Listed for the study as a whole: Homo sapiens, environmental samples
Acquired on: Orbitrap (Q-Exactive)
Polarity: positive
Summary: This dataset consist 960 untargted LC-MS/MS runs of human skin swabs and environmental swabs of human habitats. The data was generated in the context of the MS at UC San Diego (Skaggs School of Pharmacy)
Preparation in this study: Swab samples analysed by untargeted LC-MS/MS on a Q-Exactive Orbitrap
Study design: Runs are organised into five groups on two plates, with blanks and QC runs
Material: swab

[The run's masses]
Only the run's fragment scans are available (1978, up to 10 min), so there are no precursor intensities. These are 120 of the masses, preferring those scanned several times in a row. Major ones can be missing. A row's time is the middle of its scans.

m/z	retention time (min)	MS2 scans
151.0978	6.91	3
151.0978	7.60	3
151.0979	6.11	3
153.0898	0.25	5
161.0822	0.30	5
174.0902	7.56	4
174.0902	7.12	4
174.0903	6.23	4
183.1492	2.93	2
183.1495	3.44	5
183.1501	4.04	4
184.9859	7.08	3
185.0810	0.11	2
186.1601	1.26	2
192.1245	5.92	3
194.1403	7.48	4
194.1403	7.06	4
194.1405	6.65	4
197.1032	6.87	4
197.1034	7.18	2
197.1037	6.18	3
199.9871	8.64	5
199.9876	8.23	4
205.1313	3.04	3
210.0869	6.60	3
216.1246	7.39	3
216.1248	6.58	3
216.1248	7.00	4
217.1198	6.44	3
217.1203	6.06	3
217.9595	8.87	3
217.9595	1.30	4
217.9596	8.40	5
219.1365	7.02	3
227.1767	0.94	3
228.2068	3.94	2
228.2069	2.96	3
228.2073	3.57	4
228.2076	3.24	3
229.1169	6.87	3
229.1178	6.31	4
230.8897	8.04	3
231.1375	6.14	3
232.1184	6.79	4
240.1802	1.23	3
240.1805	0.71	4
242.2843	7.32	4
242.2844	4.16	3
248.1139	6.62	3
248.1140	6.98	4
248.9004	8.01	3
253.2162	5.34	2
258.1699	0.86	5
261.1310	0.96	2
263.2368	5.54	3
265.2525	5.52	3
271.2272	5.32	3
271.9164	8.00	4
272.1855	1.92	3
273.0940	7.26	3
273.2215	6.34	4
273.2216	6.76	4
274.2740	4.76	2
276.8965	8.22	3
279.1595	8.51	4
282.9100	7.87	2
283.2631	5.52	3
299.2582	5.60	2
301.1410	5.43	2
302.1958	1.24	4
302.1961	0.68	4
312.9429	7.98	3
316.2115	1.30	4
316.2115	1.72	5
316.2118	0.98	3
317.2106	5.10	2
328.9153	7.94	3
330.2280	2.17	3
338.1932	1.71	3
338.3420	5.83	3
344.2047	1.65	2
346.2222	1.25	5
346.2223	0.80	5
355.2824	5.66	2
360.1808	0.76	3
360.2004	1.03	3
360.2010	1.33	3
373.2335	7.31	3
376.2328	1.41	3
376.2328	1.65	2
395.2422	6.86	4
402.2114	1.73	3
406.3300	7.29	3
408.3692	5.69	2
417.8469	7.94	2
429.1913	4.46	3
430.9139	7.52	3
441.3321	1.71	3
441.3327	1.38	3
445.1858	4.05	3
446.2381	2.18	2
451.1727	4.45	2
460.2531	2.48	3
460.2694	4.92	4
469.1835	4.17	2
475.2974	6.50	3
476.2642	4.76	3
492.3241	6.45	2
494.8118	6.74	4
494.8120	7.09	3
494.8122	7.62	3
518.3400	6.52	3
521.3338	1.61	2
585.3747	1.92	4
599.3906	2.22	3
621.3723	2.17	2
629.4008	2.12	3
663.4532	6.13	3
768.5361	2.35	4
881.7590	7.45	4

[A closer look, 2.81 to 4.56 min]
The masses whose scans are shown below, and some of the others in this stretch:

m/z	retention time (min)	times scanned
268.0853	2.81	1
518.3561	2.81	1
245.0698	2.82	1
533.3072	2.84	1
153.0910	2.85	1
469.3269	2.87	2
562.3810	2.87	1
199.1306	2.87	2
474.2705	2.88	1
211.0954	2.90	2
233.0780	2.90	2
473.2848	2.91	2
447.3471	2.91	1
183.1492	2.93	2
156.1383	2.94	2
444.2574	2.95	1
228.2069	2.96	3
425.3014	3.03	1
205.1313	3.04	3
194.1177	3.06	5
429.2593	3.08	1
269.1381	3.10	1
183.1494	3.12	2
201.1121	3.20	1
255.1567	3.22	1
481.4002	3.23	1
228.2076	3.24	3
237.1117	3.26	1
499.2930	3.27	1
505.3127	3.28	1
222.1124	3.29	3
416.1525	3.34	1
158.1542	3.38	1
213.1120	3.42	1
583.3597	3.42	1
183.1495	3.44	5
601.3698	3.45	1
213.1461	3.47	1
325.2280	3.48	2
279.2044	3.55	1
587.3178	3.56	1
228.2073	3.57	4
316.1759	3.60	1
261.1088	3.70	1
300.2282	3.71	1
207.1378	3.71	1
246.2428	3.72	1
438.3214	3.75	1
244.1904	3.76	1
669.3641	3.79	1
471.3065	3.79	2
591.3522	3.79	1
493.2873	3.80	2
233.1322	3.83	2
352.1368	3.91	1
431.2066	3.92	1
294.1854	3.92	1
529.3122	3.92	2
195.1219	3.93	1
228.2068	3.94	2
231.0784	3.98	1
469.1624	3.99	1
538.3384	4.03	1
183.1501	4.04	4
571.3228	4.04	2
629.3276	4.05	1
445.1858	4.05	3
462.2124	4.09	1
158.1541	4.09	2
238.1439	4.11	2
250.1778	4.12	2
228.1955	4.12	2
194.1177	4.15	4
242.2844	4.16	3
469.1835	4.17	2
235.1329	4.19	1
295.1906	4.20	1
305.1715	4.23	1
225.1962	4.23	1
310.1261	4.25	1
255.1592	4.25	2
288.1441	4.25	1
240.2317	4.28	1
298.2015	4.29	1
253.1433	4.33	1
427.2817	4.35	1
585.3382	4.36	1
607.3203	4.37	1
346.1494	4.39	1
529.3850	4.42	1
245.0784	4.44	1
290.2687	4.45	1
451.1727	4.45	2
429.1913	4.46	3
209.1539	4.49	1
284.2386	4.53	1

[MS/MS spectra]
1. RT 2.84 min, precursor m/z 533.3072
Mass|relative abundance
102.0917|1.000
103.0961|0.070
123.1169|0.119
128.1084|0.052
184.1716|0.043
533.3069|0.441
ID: Low-mass fragments fit 123.1169 C9H15+, 102.0917 C5H12NO+. No confident formula. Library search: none.

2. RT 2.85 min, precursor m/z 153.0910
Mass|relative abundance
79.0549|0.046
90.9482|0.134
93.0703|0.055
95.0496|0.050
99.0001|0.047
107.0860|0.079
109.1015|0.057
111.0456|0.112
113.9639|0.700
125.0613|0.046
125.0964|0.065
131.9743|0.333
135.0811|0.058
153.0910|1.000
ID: Tentative composition C9H13O2+. Much of the strong signal is not assigned to this ion.

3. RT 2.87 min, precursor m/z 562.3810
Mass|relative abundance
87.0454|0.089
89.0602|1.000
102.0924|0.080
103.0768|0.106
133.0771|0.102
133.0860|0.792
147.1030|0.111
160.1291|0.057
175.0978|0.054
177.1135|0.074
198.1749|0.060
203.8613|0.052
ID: Low-mass fragments fit 133.0860 C6H13O3+, 89.0602 C4H9O2+. No confident formula. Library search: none.

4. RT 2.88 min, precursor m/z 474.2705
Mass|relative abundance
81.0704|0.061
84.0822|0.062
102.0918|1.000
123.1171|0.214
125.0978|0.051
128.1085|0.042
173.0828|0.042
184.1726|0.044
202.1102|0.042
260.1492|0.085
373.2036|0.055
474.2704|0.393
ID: C23H40NO9+; most likely C23H39NO9 as [M+H]+. No structure assigned. A better scan would help confirm this. Estimated probability 0.85.
Peak formulas, by exact mass:
- 81.0704 C6H9+
- 102.0918 C5H12NO+
- 123.1171 C9H15+
- 260.1492 C12H22NO5+
- 474.2704 C23H40NO9+ precursor
Structure candidates for C23H39NO9 [M+H]+, most likely first:
- 0.18 COC(=O)CCC(=O)OCCOCCN1C(C)(C)CC(OC(=O)CCC(=O)OC)CC1(C)C (in silico)
- 0.82 not listed

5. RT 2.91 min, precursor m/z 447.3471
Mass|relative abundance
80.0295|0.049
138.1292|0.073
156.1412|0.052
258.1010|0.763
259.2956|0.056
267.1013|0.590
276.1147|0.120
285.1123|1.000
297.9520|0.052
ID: Tentative composition C28H47O4+. A better scan would help confirm this. Much of the strong signal is not assigned to this ion.

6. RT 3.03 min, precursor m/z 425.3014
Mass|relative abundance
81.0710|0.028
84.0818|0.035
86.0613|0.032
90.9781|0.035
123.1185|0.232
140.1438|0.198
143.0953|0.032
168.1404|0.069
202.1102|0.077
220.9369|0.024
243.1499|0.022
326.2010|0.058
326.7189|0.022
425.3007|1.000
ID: Tentative composition C23H41N2O5+. Another ion of the same compound would help confirm this.

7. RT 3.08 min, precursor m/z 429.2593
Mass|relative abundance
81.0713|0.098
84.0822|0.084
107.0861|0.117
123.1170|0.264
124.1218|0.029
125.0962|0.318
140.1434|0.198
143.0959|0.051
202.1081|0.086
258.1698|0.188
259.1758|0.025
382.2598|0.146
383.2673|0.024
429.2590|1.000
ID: Low-mass fragments fit 140.1434 C9H18N+, 125.0962 C8H13O+, 123.1170 C9H15+, 107.0861 C8H11+. Ranked ion formulas (unconfirmed): C21H37N2O7+ 0.35. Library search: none.

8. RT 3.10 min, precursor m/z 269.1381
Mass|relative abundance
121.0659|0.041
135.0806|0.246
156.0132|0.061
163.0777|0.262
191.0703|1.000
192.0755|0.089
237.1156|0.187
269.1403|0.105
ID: C14H21O5+; most likely C14H20O5 as [M+H]+. No structure assigned. A better scan would help confirm this. Estimated probability 0.74.
Peak formulas, by exact mass:
- 121.0659 C8H9O+
- 135.0806 C9H11O+
- 191.0703 C11H11O3+
- 269.1403 C14H21O5+ precursor

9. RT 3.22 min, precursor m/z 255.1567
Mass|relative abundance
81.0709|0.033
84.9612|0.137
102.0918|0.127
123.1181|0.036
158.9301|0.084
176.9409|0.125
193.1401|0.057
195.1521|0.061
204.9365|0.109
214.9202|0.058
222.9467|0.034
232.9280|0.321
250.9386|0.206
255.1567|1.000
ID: Reads as inorganic or metal-containing ion. Estimated probability 0.80.

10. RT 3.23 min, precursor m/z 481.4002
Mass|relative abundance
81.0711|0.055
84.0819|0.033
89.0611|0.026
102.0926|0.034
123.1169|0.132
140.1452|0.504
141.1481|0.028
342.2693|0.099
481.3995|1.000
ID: Tentative composition C28H53N2O4+. A better scan would help confirm this.

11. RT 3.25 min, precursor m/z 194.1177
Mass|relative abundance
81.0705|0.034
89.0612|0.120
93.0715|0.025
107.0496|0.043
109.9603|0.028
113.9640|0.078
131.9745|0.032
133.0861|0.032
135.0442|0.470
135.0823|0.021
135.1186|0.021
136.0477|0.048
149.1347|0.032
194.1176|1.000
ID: The ion is C11H16NO2+. A better scan would help confirm this. Estimated probability 0.97.
Peak formulas, by exact mass:
- 81.0705 C6H9+
- 107.0496 C7H7O+ (loss of C4H9NO)
- 135.0442 C8H7O2+ (loss of C3H9N)
- 194.1176 C11H16NO2+ precursor

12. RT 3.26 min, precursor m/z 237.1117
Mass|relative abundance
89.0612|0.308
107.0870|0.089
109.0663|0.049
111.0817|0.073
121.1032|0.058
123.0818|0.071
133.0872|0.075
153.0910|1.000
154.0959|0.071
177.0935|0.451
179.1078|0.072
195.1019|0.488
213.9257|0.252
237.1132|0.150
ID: Tentative composition C13H17O4+. The call may need more than this one scan. Estimated probability 0.73.
Peak formulas, by exact mass:
- 153.0910 C9H13O2+ (loss of C4H4O2)
- 179.1078 C11H15O2+ (loss of C2H2O2)
- 195.1019 C11H15O3+ (loss of C2H2O)
- 237.1132 C13H17O4+ precursor

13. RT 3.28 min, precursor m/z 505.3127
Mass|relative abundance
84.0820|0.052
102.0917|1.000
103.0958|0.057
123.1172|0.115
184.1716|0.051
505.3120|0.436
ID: Low-mass fragments fit 123.1172 C9H15+, 102.0917 C5H12NO+. No confident formula. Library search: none.

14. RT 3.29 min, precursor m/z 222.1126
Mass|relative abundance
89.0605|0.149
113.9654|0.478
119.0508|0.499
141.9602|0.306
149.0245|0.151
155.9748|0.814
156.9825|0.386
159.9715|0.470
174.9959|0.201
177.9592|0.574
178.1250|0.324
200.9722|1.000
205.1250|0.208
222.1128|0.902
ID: Tentative composition C12H16NO3+. A better scan would help confirm this. Much of the strong signal is not assigned to this ion.

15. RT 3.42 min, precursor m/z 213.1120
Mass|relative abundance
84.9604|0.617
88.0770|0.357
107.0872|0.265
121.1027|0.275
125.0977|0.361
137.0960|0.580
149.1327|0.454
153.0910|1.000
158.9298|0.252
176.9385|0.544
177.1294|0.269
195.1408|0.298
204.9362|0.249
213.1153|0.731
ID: Neutral losses: C2H4O2 to 153.0910. Low-mass fragments fit 137.0960 C9H13O+. No confident formula. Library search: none.

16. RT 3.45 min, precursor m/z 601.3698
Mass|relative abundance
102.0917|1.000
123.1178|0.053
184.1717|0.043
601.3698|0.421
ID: Low-mass fragments fit 102.0917 C5H12NO+. Ranked ion formulas (unconfirmed): C30H53N2O10+ 0.16. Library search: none.

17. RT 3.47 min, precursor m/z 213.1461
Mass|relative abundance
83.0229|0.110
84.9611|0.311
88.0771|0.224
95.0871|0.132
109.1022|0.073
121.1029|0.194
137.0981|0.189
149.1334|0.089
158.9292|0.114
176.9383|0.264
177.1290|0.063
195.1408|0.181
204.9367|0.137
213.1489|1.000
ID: No confident formula. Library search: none.

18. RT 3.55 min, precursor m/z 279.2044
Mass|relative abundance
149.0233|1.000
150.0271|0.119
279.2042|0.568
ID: The ion is C14H28N2NaO2+. Another ion of the same compound would help confirm this.

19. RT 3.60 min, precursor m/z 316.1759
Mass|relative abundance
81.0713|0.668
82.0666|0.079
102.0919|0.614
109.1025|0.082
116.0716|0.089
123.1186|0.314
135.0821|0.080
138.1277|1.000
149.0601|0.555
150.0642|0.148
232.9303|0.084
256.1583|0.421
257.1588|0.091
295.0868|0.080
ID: Low-mass fragments fit 138.1277 C9H16N+, 102.0919 C5H12NO+. No confident formula. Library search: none.

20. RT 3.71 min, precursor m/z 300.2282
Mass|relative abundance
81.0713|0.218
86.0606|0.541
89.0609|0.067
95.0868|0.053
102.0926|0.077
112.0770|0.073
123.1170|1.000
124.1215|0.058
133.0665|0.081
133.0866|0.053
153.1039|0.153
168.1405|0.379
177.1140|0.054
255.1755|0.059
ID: Low-mass fragments fit 133.0866 C6H13O3+, 123.1170 C9H15+, 86.0606 C4H8NO+. No confident formula. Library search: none.

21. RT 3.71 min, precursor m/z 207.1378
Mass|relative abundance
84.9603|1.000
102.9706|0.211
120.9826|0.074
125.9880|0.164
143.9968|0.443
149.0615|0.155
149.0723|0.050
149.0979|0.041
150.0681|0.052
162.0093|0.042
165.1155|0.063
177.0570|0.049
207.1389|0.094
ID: Tentative composition C13H19O2+. Another ion of the same compound would help confirm this. Much of the strong signal is not assigned to this ion.

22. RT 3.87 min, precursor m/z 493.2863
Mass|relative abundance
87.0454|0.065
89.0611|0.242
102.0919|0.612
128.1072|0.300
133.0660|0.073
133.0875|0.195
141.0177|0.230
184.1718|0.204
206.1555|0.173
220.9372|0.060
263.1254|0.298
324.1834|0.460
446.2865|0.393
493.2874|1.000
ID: Tentative composition C24H42N2NaO7+. Another ion of the same compound would help confirm this.

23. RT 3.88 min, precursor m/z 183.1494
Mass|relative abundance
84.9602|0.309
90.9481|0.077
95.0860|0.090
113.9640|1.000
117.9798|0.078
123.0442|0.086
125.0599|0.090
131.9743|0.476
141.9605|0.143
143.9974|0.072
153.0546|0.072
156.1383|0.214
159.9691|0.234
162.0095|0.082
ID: Tentative composition C10H19N2O+. The call may need more than this one scan. Much of the strong signal is not assigned to this ion.

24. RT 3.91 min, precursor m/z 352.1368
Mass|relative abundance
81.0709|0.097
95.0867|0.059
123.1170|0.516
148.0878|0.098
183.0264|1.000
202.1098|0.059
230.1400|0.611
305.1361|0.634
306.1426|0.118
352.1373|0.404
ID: Low-mass fragments fit 123.1170 C9H15+. Ranked ion formulas (unconfirmed): C15H23NNaO7+ 0.47. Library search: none.

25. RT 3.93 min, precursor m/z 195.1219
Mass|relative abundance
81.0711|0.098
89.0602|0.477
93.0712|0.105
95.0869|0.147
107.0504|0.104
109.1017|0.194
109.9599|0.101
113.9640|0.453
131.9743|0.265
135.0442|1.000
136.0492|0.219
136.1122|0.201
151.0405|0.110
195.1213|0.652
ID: Low-mass fragments fit 109.1017 C8H13+, 89.0602 C4H9O2+. No confident formula. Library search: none.

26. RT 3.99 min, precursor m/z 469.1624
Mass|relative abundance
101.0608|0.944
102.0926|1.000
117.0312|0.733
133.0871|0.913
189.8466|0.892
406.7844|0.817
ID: Tentative composition C24H30KO7+. Another ion of the same compound would help confirm this.

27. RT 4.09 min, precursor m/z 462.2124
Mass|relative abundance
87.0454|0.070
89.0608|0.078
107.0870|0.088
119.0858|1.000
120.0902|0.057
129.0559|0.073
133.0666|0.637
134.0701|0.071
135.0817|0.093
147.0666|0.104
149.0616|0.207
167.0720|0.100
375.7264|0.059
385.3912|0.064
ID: The ion is C24H32NO8+. A better scan would help confirm this.

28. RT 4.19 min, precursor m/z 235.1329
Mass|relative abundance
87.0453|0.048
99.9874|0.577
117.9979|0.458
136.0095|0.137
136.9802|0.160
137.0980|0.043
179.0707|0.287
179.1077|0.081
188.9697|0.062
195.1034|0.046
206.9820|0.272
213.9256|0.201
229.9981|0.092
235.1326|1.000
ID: Tentative composition C14H19O3+.

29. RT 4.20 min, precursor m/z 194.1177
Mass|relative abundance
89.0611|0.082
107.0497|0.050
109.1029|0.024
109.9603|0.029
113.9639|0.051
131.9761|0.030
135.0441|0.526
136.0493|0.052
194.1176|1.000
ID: The ion is C11H16NO2+. A better scan would help confirm this. Estimated probability 0.97.
Peak formulas, by exact mass:
- 107.0497 C7H7O+ (loss of C4H9NO)
- 135.0441 C8H7O2+ (loss of C3H9N)
- 194.1176 C11H16NO2+ precursor

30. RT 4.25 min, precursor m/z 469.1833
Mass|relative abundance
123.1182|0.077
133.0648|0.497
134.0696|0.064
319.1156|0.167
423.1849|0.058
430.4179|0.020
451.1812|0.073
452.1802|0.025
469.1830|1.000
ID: Tentative composition C24H30NaO8+. Another ion of the same compound would help confirm this. Estimated probability 0.85.
Peak formulas, by exact mass:
- 133.0648 C9H9O+
- 319.1156 C15H20NaO6+
- 469.1830 C24H30NaO8+ precursor

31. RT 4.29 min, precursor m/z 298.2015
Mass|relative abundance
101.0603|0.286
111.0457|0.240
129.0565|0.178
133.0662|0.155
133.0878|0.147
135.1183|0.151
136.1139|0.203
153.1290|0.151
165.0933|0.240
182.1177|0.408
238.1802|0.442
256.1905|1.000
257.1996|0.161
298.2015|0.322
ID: Neutral losses: C2H2O to 256.1905, C2H4O2 to 238.1802. Ranked ion formulas (unconfirmed): C16H28NO4+ 0.75. Top candidate: [M+H]+ of C16H27NO4. Under C16H28NO4+: fragments: 256.1905 C14H26NO3+, 238.1802 C14H24NO2+, 182.1177 C10H16NO2+, 101.0603 C5H9O2+. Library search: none.

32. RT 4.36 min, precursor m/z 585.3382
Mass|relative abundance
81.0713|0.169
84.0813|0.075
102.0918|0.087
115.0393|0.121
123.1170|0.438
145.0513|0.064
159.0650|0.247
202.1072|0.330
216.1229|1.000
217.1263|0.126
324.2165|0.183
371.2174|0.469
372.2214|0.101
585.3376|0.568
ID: Tentative composition C29H49N2O10+. Estimated probability 0.58.
Peak formulas, by exact mass:
- 84.0813 C5H10N+
- 102.0918 C5H12NO+
- 115.0393 C5H7O3+
- 123.1170 C9H15+
- 159.0650 C7H11O4+
- 202.1072 C9H16NO4+
- 216.1229 C10H18NO4+
- 324.2165 C18H30NO4+
- 371.2174 C18H31N2O6+
- 585.3376 C29H49N2O10+ precursor

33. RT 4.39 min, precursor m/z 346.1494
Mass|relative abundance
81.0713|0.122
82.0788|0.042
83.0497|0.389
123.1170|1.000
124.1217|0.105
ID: Low-mass fragments fit 123.1170 C9H15+, 83.0497 C5H7O+. Ranked ion formulas (unconfirmed): C15H24NO8+ 0.48. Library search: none.

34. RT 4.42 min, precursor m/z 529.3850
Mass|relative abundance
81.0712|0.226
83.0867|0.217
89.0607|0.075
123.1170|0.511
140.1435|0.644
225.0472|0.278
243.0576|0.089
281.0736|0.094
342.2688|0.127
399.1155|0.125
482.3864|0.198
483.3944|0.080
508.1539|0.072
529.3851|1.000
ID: The ion is C28H53N2O7+. A better scan would help confirm this.

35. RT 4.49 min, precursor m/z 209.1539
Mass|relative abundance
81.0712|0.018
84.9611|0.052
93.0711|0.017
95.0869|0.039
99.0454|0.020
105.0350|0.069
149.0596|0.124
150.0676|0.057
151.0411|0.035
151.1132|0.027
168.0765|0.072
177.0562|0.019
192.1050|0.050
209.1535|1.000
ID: The ion is C13H21O2+. A better scan would help confirm this.

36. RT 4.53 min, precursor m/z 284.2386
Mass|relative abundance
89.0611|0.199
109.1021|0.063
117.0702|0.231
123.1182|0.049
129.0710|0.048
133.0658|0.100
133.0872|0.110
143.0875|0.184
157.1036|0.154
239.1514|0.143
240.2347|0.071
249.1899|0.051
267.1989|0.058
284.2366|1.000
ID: Tentative composition C20H30N+. A better scan would help confirm this.

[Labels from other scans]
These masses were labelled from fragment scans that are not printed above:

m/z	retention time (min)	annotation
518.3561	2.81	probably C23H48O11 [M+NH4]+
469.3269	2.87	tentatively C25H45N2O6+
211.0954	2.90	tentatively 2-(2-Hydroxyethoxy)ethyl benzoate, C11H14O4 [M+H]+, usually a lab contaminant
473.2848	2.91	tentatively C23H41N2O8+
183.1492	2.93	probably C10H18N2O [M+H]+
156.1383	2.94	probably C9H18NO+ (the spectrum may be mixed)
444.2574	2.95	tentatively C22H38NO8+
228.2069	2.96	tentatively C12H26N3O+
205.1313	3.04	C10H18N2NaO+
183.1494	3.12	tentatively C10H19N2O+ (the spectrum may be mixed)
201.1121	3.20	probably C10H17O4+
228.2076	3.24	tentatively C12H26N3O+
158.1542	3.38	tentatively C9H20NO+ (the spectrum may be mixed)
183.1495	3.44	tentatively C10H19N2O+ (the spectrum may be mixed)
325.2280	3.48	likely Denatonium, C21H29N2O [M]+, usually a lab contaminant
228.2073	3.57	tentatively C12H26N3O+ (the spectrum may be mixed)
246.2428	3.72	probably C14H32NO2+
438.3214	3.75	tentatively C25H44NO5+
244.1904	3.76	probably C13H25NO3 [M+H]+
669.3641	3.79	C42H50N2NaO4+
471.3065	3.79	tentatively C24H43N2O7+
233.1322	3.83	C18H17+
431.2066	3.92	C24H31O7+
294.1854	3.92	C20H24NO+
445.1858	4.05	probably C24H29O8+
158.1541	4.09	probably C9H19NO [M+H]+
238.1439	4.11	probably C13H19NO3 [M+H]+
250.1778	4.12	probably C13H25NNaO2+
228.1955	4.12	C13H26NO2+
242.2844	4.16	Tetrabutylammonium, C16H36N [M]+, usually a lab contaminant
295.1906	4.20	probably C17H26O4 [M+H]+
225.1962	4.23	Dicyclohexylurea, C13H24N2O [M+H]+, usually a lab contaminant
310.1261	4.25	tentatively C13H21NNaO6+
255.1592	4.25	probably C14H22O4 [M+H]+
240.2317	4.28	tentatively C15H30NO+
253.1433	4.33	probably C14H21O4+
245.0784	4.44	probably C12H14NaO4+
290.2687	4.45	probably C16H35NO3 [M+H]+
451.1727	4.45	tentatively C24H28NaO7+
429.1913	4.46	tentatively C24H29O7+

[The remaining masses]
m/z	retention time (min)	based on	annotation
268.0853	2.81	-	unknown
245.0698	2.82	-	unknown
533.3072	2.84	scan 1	unknown
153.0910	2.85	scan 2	tentatively C9H13O2+ (the spectrum may be mixed)
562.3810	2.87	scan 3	unknown
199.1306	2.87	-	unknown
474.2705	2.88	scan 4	probably C23H39NO9 [M+H]+
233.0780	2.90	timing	probably [M+Na]+ of the molecule that gives 211.0954 (tentatively 2-(2-Hydroxyethoxy)ethyl benzoate), usually a lab contaminant
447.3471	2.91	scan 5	tentatively C28H47O4+ (the spectrum may be mixed)
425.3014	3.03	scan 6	tentatively C23H41N2O5+
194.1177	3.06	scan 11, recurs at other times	probably C11H16NO2+ (perhaps background, or a peak's tail)
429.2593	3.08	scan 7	unknown
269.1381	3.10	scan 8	probably C14H20O5 [M+H]+
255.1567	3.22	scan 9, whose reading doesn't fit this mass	unknown
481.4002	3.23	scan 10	tentatively C28H53N2O4+
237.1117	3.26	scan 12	tentatively C13H17O4+
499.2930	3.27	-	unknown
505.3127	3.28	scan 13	unknown
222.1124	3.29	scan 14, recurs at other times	tentatively C12H16NO3+ (the spectrum may be mixed) (perhaps background, or a peak's tail)
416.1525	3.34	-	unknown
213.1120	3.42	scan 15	unknown
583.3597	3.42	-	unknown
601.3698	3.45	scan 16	unknown
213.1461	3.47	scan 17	unknown
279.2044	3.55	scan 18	probably C14H28N2NaO2+
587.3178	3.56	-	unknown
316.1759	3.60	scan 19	unknown
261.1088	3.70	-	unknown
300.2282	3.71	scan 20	unknown
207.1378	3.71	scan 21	tentatively C13H19O2+ (the spectrum may be mixed)
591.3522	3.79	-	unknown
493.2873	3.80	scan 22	tentatively C24H42N2NaO7+
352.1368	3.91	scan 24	unknown
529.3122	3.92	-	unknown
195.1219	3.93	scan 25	unknown
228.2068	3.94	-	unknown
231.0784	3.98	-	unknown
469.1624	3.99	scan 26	tentatively C24H30KO7+
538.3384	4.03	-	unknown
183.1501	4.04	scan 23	tentatively C10H19N2O+ (the spectrum may be mixed)
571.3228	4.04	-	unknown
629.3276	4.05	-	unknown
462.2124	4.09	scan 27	probably C24H32NO8+
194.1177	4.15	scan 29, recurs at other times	probably C11H16NO2+ (perhaps background, or a peak's tail)
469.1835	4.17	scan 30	tentatively C24H30NaO8+
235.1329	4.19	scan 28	tentatively C14H19O3+
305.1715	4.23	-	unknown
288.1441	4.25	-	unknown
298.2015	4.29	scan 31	unknown
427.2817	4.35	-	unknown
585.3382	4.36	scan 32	tentatively C29H49N2O10+
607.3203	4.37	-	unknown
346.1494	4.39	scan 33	unknown
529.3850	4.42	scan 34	probably C28H53N2O7+
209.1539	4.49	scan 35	probably C13H21O2+
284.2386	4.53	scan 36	tentatively C20H30N+

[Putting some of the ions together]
- At 2.90 min, 2 masses probably come from one molecule, tentatively 2-(2-Hydroxyethoxy)ethyl benzoate (C11H14O4), usually a lab contaminant: 211.0954 [M+H]+ and 233.0780 [M+Na]+.